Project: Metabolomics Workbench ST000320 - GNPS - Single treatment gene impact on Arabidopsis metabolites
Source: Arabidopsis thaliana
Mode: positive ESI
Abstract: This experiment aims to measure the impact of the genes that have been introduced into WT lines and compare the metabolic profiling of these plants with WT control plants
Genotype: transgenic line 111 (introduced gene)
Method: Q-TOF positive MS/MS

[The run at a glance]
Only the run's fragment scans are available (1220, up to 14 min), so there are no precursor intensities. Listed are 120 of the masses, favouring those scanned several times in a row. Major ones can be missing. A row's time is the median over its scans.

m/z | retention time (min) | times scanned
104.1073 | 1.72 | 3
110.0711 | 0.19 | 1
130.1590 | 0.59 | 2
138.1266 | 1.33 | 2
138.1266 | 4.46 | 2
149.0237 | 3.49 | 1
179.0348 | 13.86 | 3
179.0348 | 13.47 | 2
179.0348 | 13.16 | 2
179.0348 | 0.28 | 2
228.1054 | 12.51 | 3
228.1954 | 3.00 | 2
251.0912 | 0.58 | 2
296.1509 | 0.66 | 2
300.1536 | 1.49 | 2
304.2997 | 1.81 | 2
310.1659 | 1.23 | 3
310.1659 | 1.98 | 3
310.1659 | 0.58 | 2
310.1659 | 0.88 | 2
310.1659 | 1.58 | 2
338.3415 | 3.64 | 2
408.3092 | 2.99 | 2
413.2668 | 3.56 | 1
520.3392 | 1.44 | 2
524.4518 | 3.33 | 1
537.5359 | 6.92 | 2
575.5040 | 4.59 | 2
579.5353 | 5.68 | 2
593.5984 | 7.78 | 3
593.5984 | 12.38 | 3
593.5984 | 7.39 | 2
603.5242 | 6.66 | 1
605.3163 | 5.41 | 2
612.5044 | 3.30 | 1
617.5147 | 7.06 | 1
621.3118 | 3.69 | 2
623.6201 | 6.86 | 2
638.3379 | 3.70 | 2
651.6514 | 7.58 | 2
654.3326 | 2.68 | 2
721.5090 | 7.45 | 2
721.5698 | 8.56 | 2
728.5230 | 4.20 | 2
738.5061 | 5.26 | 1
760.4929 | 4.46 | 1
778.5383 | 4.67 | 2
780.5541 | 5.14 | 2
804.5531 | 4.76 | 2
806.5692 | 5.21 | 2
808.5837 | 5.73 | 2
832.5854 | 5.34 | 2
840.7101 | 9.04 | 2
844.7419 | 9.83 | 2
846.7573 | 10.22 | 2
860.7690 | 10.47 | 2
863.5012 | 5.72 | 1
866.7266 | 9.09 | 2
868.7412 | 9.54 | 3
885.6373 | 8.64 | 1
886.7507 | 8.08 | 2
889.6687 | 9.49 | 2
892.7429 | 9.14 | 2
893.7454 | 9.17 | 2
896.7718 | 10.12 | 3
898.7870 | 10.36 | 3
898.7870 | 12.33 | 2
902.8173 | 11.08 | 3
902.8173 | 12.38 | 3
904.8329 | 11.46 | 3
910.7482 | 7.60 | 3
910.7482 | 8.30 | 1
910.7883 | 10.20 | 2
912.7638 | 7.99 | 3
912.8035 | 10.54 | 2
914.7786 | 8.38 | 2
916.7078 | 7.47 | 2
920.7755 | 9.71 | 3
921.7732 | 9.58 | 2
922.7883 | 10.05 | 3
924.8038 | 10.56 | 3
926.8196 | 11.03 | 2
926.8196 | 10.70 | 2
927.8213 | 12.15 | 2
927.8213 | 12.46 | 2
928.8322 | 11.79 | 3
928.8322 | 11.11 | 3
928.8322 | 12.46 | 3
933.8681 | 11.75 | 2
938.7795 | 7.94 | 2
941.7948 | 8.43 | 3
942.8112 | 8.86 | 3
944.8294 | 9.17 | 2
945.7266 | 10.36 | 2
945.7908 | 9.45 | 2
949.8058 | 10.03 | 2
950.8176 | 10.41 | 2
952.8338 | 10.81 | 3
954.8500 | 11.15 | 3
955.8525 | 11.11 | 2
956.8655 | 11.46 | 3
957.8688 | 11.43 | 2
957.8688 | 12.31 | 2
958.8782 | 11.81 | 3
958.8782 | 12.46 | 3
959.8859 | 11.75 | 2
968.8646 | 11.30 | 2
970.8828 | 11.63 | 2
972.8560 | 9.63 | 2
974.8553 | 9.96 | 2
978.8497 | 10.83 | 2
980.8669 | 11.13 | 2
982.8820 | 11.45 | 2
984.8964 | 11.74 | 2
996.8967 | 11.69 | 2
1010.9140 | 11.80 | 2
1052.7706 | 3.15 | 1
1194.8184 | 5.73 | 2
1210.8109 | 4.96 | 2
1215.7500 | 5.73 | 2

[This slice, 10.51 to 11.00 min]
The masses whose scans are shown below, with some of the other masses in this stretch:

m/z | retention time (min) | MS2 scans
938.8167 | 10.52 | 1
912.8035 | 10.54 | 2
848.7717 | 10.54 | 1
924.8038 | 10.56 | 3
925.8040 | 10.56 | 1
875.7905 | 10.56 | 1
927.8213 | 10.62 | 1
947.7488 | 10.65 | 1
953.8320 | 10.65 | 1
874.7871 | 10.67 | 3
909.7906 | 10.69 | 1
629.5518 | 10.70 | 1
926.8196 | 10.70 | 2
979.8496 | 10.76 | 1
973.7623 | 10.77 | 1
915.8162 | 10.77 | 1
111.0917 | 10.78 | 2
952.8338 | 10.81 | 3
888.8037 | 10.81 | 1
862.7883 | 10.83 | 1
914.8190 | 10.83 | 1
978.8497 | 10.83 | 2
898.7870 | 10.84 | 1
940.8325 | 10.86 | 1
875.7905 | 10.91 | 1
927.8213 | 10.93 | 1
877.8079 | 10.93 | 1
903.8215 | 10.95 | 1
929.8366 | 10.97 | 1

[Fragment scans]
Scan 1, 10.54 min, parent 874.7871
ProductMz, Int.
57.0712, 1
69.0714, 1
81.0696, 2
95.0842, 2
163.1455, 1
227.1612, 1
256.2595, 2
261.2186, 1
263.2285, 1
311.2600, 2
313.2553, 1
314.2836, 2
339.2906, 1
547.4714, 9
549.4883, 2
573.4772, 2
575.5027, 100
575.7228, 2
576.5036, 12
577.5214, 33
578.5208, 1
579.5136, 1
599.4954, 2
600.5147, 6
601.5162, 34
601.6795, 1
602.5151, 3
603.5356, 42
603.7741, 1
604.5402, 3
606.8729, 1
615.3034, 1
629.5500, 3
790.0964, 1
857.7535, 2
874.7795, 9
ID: Level 3: TG 52:3 | C55H100O6 | [M+NH4]+.
Peak assignments:
- 547.4714: C35H63O4+
- 575.5027: C37H67O4+
- 577.5214: C37H69O4+
- 601.5162: C39H69O4+
- 603.5356: C39H71O4+
- 874.7795: precursor

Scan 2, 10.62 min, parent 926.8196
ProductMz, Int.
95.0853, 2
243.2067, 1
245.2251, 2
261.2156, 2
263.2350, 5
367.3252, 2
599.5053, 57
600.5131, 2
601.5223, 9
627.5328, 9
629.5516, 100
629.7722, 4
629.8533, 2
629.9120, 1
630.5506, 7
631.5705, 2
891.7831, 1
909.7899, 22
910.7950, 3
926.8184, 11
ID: Level 3: TG 56:5 | C59H104O6 | [M+NH4]+.
Peak assignments:
- 599.5053: C39H67O4+
- 601.5223: C39H69O4+
- 627.5328: C41H71O4+
- 629.5516: C41H73O4+
- 630.5506: C40H72NO4+
- 909.7899: C59H105O6+ (NH3 lost)
- 926.8184: precursor

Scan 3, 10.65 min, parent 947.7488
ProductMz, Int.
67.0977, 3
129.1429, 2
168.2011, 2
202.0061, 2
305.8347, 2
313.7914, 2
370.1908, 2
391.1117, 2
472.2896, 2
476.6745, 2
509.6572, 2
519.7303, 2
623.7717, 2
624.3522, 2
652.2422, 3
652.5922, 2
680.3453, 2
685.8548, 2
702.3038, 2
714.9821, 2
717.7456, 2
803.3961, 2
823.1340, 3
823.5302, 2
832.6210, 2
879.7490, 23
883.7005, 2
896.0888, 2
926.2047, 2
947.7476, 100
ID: Comes out with scan 2, and the two masses fit one molecule, C59H104O6, as [M+NH4]+ there and [M+K]+ here. The ion is then C59H104KO6+.
Peak assignments:
- 717.7456: C49H97O2+
- 879.7490: C57H99O6+ (C2H5K lost)
- 883.7005: C57H96KO4+
- 947.7476: precursor

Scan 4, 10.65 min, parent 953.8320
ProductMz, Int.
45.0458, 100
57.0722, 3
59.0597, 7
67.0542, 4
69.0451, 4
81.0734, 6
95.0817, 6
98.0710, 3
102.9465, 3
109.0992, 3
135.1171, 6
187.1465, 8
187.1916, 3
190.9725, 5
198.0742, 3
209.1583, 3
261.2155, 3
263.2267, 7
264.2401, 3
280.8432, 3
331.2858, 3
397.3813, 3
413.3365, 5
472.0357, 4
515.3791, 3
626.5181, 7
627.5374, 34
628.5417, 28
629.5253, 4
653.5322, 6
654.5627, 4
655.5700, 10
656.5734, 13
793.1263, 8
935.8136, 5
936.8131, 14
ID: Ion formula C60H109N2O6+; adduct and structure open. This ion alone may not settle the call. (p = 0.94).
Peak assignments:
- 59.0597: C2H7N2+
- 67.0542: C5H7+
- 69.0451: C3H5N2+
- 135.1171: C10H15+
- 413.3365: C23H45N2O4+
- 626.5181: C40H68NO4+
- 627.5374: C41H71O4+
- 629.5253: C39H69N2O4+
- 655.5700: C43H75O4+
- 935.8136: C60H107N2O5+ (H2O lost)

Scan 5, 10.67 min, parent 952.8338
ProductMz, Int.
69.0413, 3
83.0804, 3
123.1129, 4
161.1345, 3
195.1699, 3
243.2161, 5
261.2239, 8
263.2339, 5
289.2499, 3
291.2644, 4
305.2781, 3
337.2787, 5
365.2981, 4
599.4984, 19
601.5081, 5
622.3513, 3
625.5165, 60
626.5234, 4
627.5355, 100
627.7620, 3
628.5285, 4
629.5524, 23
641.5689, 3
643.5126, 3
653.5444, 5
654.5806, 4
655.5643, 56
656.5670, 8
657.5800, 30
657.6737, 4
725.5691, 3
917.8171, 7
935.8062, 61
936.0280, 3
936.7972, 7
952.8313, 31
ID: triacylglycerol; TG 58:6; C61H106O6; [M+NH4]+.
Peak assignments:
- 625.5165: C41H69O4+
- 627.5355: C41H71O4+
- 628.5285: C40H70NO4+
- 629.5524: C41H73O4+
- 655.5643: C43H75O4+
- 657.5800: C43H77O4+
- 935.8062: C61H107O6+ (NH3 lost)
- 936.7972: C60H106NO6+ (CH4 lost)
- 952.8313: precursor

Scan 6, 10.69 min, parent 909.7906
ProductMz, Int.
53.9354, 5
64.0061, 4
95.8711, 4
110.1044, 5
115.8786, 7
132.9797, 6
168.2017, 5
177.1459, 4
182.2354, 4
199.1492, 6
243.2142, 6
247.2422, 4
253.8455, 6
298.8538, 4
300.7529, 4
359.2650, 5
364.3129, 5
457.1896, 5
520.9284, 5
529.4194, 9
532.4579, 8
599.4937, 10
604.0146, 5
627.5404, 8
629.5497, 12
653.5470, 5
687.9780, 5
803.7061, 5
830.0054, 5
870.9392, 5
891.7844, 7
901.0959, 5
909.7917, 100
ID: Appears at about the same time as scan 2, and the two masses fit one molecule, C59H104O6, as [M+NH4]+ there and [M+H]+ here. The ion is then C59H105O6+.

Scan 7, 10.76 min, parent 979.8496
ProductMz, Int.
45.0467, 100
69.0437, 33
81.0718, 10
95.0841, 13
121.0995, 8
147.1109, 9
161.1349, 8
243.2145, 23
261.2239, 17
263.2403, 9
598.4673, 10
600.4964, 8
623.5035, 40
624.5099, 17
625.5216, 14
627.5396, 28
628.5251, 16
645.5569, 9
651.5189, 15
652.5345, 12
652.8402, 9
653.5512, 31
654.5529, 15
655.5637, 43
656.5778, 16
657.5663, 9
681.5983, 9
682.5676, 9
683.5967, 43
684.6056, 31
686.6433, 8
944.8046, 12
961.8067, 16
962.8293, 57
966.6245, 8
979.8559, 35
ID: Best ion formula, uncertain: C63H112NO6+. The selected precursor is its M+1 isotope peak. (p = 0.76)

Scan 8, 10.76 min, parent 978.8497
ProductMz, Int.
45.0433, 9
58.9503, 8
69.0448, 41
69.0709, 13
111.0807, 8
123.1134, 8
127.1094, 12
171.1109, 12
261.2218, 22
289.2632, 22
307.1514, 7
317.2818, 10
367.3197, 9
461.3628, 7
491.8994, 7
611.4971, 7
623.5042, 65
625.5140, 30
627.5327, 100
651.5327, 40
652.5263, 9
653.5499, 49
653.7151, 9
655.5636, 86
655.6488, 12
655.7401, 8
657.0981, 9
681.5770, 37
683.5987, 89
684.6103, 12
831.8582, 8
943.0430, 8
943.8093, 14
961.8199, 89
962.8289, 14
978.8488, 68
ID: Ion formula C63H112NO6+; adduct and structure open. (p = 0.98). Likely class: Glycerolipids.
Peak assignments:
- 69.0709: C5H9+
- 111.0807: C7H11O+
- 261.2218: C18H29O+
- 367.3197: C23H43O3+
- 461.3628: C29H49O4+
- 623.5042: C41H67O4+
- 627.5327: C41H71O4+
- 651.5327: C43H71O4+
- 653.5499: C43H73O4+
- 655.5636: C43H75O4+
- 683.5987: C45H79O4+
- 684.6103: C41H82NO6+
- 943.8093: C63H107O5+ (H2O + NH3 lost)
- 961.8199: C63H109O6+ (NH3 lost)
- 962.8289: C63H110O6+•
- 978.8488: precursor

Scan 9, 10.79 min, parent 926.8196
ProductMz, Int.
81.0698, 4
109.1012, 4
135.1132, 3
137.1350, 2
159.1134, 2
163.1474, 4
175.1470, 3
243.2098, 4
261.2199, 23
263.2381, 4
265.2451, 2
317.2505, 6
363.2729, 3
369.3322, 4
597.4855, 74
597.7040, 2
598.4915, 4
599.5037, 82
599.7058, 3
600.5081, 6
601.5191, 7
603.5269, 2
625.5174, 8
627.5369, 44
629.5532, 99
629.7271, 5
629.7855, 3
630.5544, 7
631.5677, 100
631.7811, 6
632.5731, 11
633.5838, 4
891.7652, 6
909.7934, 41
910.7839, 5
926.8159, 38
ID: Lipid: TG 56:5 (C59H104O6, [M+NH4]+). Sum composition; the individual chains are not resolved.
Peak assignments:
- 81.0698: C6H9+
- 109.1012: C8H13+
- 243.2098: C18H27+
- 597.4855: C39H65O4+
- 599.5037: C39H67O4+
- 601.5191: C39H69O4+
- 625.5174: C41H69O4+
- 627.5369: C41H71O4+
- 629.5532: C41H73O4+
- 631.5677: C41H75O4+
- 633.5838: C41H77O4+
- 909.7934: C59H105O6+ (NH3 lost)
- 910.7839: C58H104NO6+ (CH4 lost)
- 926.8159: precursor

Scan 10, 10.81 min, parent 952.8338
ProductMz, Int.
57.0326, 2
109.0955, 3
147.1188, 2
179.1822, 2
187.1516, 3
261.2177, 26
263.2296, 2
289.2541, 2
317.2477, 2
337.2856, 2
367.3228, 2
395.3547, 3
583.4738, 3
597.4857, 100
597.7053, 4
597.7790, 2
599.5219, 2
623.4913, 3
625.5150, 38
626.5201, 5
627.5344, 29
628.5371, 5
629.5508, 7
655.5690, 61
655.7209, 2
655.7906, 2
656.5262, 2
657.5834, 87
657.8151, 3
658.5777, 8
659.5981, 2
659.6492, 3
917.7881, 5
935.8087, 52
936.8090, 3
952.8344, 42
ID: Level 3: TG 58:6 | C61H106O6 | [M+NH4]+.
Peak assignments:
- 597.4857: C39H65O4+
- 627.5344: C41H71O4+
- 629.5508: C41H73O4+
- 655.5690: C43H75O4+
- 657.5834: C43H77O4+
- 658.5777: C42H76NO4+
- 935.8087: C61H107O6+ (NH3 lost)
- 952.8344: precursor

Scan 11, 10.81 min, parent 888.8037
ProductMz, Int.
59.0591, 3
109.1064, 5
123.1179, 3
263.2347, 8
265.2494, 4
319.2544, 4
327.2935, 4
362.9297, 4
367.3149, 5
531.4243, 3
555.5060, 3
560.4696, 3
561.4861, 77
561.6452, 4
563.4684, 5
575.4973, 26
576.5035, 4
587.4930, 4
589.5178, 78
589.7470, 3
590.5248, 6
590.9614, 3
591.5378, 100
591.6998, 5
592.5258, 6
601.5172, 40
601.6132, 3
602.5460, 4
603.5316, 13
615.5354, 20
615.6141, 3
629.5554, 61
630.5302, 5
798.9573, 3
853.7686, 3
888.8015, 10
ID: Lipid: TG 53:3 (C56H102O6, [M+NH4]+).
Peak assignments:
- 561.4861: C36H65O4+
- 563.4684: C35H63O5+
- 589.5178: C38H69O4+
- 591.5378: C38H71O4+
- 601.5172: C39H69O4+
- 603.5316: C39H71O4+
- 615.5354: C40H71O4+
- 629.5554: C41H73O4+
- 888.8015: precursor

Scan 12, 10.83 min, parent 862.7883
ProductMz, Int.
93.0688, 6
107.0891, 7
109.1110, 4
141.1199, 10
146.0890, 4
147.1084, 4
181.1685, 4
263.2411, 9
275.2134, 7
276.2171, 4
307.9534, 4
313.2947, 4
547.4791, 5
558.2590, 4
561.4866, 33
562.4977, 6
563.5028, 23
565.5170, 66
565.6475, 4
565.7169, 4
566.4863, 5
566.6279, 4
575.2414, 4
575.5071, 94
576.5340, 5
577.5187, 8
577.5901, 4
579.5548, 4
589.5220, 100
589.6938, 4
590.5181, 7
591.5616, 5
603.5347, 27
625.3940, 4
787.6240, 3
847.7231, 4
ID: triacylglycerol; TG 51:2; C54H100O6; [M+NH4]+. Sum composition; the individual chains are not resolved.
Peak assignments:
- 276.2171: C14H30NO4+
- 561.4866: C36H65O4+
- 563.5028: C36H67O4+
- 565.5170: C36H69O4+
- 575.5071: C37H67O4+
- 576.5340: C37H70NO3+
- 577.5187: C37H69O4+
- 589.5220: C38H69O4+
- 590.5181: C37H68NO4+
- 603.5347: C39H71O4+

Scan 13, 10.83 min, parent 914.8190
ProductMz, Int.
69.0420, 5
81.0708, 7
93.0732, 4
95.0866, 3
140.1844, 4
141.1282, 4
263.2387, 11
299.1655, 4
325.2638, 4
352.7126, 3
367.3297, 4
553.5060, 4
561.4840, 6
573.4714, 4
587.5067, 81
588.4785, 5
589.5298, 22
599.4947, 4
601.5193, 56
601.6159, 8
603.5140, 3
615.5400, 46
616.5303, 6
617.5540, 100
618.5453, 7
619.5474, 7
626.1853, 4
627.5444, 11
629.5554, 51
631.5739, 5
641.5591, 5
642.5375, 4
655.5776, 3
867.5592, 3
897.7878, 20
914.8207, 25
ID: Ion formula C58H108NO6+; adduct and structure open. (p = 0.99). Likely class: Glycerolipids.
Peak assignments:
- 81.0708: C6H9+
- 263.2387: C18H31O+
- 299.1655: C19H23O3+
- 587.5067: C38H67O4+
- 601.5193: C39H69O4+
- 616.5303: C39H70NO4+
- 617.5540: C40H73O4+
- 618.5453: C39H72NO4+
- 897.7878: C58H105O6+ (NH3 lost)
- 914.8207: precursor

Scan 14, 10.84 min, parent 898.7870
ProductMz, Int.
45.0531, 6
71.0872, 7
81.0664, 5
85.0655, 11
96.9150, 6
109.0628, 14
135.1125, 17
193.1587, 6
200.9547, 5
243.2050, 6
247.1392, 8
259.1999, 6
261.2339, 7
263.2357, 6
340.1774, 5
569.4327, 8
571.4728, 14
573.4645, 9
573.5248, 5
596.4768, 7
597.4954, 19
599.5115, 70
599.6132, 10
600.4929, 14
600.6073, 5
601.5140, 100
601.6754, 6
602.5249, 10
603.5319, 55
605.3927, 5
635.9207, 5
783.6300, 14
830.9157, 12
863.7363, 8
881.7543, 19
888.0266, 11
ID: Ion formula C57H104NO6+; adduct and structure open. A better scan would help confirm this.

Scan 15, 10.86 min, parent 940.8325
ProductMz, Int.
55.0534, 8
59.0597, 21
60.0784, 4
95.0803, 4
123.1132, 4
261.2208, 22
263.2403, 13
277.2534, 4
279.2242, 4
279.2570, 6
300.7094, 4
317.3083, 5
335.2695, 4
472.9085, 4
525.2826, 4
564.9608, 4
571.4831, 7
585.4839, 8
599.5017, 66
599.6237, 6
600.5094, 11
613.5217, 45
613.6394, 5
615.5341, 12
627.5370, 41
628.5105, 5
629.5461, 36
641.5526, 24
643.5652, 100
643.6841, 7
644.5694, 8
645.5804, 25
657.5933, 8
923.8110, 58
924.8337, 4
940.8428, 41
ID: Lipid: TG 57:5 (C60H106O6, [M+NH4]+).
Peak assignments:
- 55.0534: C4H7+
- 261.2208: C18H29O+
- 599.5017: C39H67O4+
- 600.5094: C39H68O4+•
- 613.5217: C40H69O4+
- 615.5341: C40H71O4+
- 627.5370: C41H71O4+
- 641.5526: C42H73O4+
- 643.5652: C42H75O4+
- 645.5804: C42H77O4+
- 923.8110: C60H107O6+ (NH3 lost)
- 940.8428: precursor

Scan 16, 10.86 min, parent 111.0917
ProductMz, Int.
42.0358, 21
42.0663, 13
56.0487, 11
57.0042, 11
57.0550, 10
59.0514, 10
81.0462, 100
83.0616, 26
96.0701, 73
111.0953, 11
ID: Ion formula C6H11N2+; adduct and structure open. A better scan would help confirm this.

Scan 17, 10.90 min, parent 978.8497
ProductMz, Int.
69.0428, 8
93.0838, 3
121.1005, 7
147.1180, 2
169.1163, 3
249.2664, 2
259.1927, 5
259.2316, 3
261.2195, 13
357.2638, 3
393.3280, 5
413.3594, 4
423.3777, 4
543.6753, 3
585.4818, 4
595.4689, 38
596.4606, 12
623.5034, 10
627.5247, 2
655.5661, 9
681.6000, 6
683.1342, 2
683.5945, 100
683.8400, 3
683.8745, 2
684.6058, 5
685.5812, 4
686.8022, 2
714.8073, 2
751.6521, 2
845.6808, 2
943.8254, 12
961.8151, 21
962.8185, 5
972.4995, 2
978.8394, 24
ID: Ion formula C63H112NO6+; adduct and structure open. (p = 0.98). Likely class: Glycerolipids.
Peak assignments:
- 121.1005: C9H13+
- 623.5034: C41H67O4+
- 655.5661: C43H75O4+
- 681.6000: C42H81O6+
- 683.5945: C45H79O4+
- 685.5812: C44H77O5+
- 978.8394: precursor

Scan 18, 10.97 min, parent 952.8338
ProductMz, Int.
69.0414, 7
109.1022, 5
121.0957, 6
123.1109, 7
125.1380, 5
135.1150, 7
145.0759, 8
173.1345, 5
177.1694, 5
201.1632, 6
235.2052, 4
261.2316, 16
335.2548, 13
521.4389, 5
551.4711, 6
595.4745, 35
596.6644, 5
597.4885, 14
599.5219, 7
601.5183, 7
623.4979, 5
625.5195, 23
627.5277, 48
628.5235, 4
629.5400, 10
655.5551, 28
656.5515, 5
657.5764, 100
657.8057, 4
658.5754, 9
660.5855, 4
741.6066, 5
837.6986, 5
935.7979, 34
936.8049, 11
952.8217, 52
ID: Ion formula C61H110NO6+; adduct and structure open.

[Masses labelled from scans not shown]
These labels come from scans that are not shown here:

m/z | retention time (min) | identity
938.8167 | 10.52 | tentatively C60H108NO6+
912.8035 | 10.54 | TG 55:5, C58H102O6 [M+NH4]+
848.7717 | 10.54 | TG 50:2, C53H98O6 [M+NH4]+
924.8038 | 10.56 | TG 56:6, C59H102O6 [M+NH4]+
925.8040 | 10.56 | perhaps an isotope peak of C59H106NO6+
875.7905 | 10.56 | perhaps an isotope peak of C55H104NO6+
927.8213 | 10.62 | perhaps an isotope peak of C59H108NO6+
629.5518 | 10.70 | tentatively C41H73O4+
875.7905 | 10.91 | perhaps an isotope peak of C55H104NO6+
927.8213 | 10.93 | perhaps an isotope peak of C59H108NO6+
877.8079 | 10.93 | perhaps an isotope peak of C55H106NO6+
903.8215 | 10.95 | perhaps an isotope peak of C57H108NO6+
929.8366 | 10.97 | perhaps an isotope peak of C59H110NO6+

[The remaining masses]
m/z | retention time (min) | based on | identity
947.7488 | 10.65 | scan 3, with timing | probably [M+K]+ of the molecule that gives 926.8196 (TG 56:5)
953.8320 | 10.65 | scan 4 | probably C60H109N2O6+
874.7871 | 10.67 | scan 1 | TG 52:3, C55H100O6 [M+NH4]+
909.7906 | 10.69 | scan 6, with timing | probably [M+H]+ of the molecule that gives 926.8196 (TG 56:5)
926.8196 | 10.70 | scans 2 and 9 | TG 56:5, C59H104O6 [M+NH4]+
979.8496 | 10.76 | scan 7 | perhaps an isotope peak of C63H112NO6+
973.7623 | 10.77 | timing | probably [M+K]+ of the molecule that gives 952.8338 (TG 58:6)
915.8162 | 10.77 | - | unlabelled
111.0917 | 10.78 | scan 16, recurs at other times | probably C6H11N2+ (perhaps background, or a peak's tail)
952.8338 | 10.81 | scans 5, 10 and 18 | TG 58:6, C61H106O6 [M+NH4]+
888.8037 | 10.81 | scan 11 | TG 53:3, C56H102O6 [M+NH4]+
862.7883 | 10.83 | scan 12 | TG 51:2, C54H100O6 [M+NH4]+
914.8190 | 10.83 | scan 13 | C58H108NO6+
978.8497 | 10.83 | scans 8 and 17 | C63H112NO6+
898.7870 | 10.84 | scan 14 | probably C57H104NO6+
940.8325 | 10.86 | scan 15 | TG 57:5, C60H106O6 [M+NH4]+

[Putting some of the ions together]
- At 10.70 min, 3 masses probably come from one molecule, TG 56:5 (C59H104O6): 926.8196 [M+NH4]+, 909.7906 [M+H]+ and 947.7488 [M+K]+.
- At 10.81 min, 2 masses probably come from one molecule, TG 58:6 (C61H106O6): 952.8338 [M+NH4]+ and 973.7623 [M+K]+.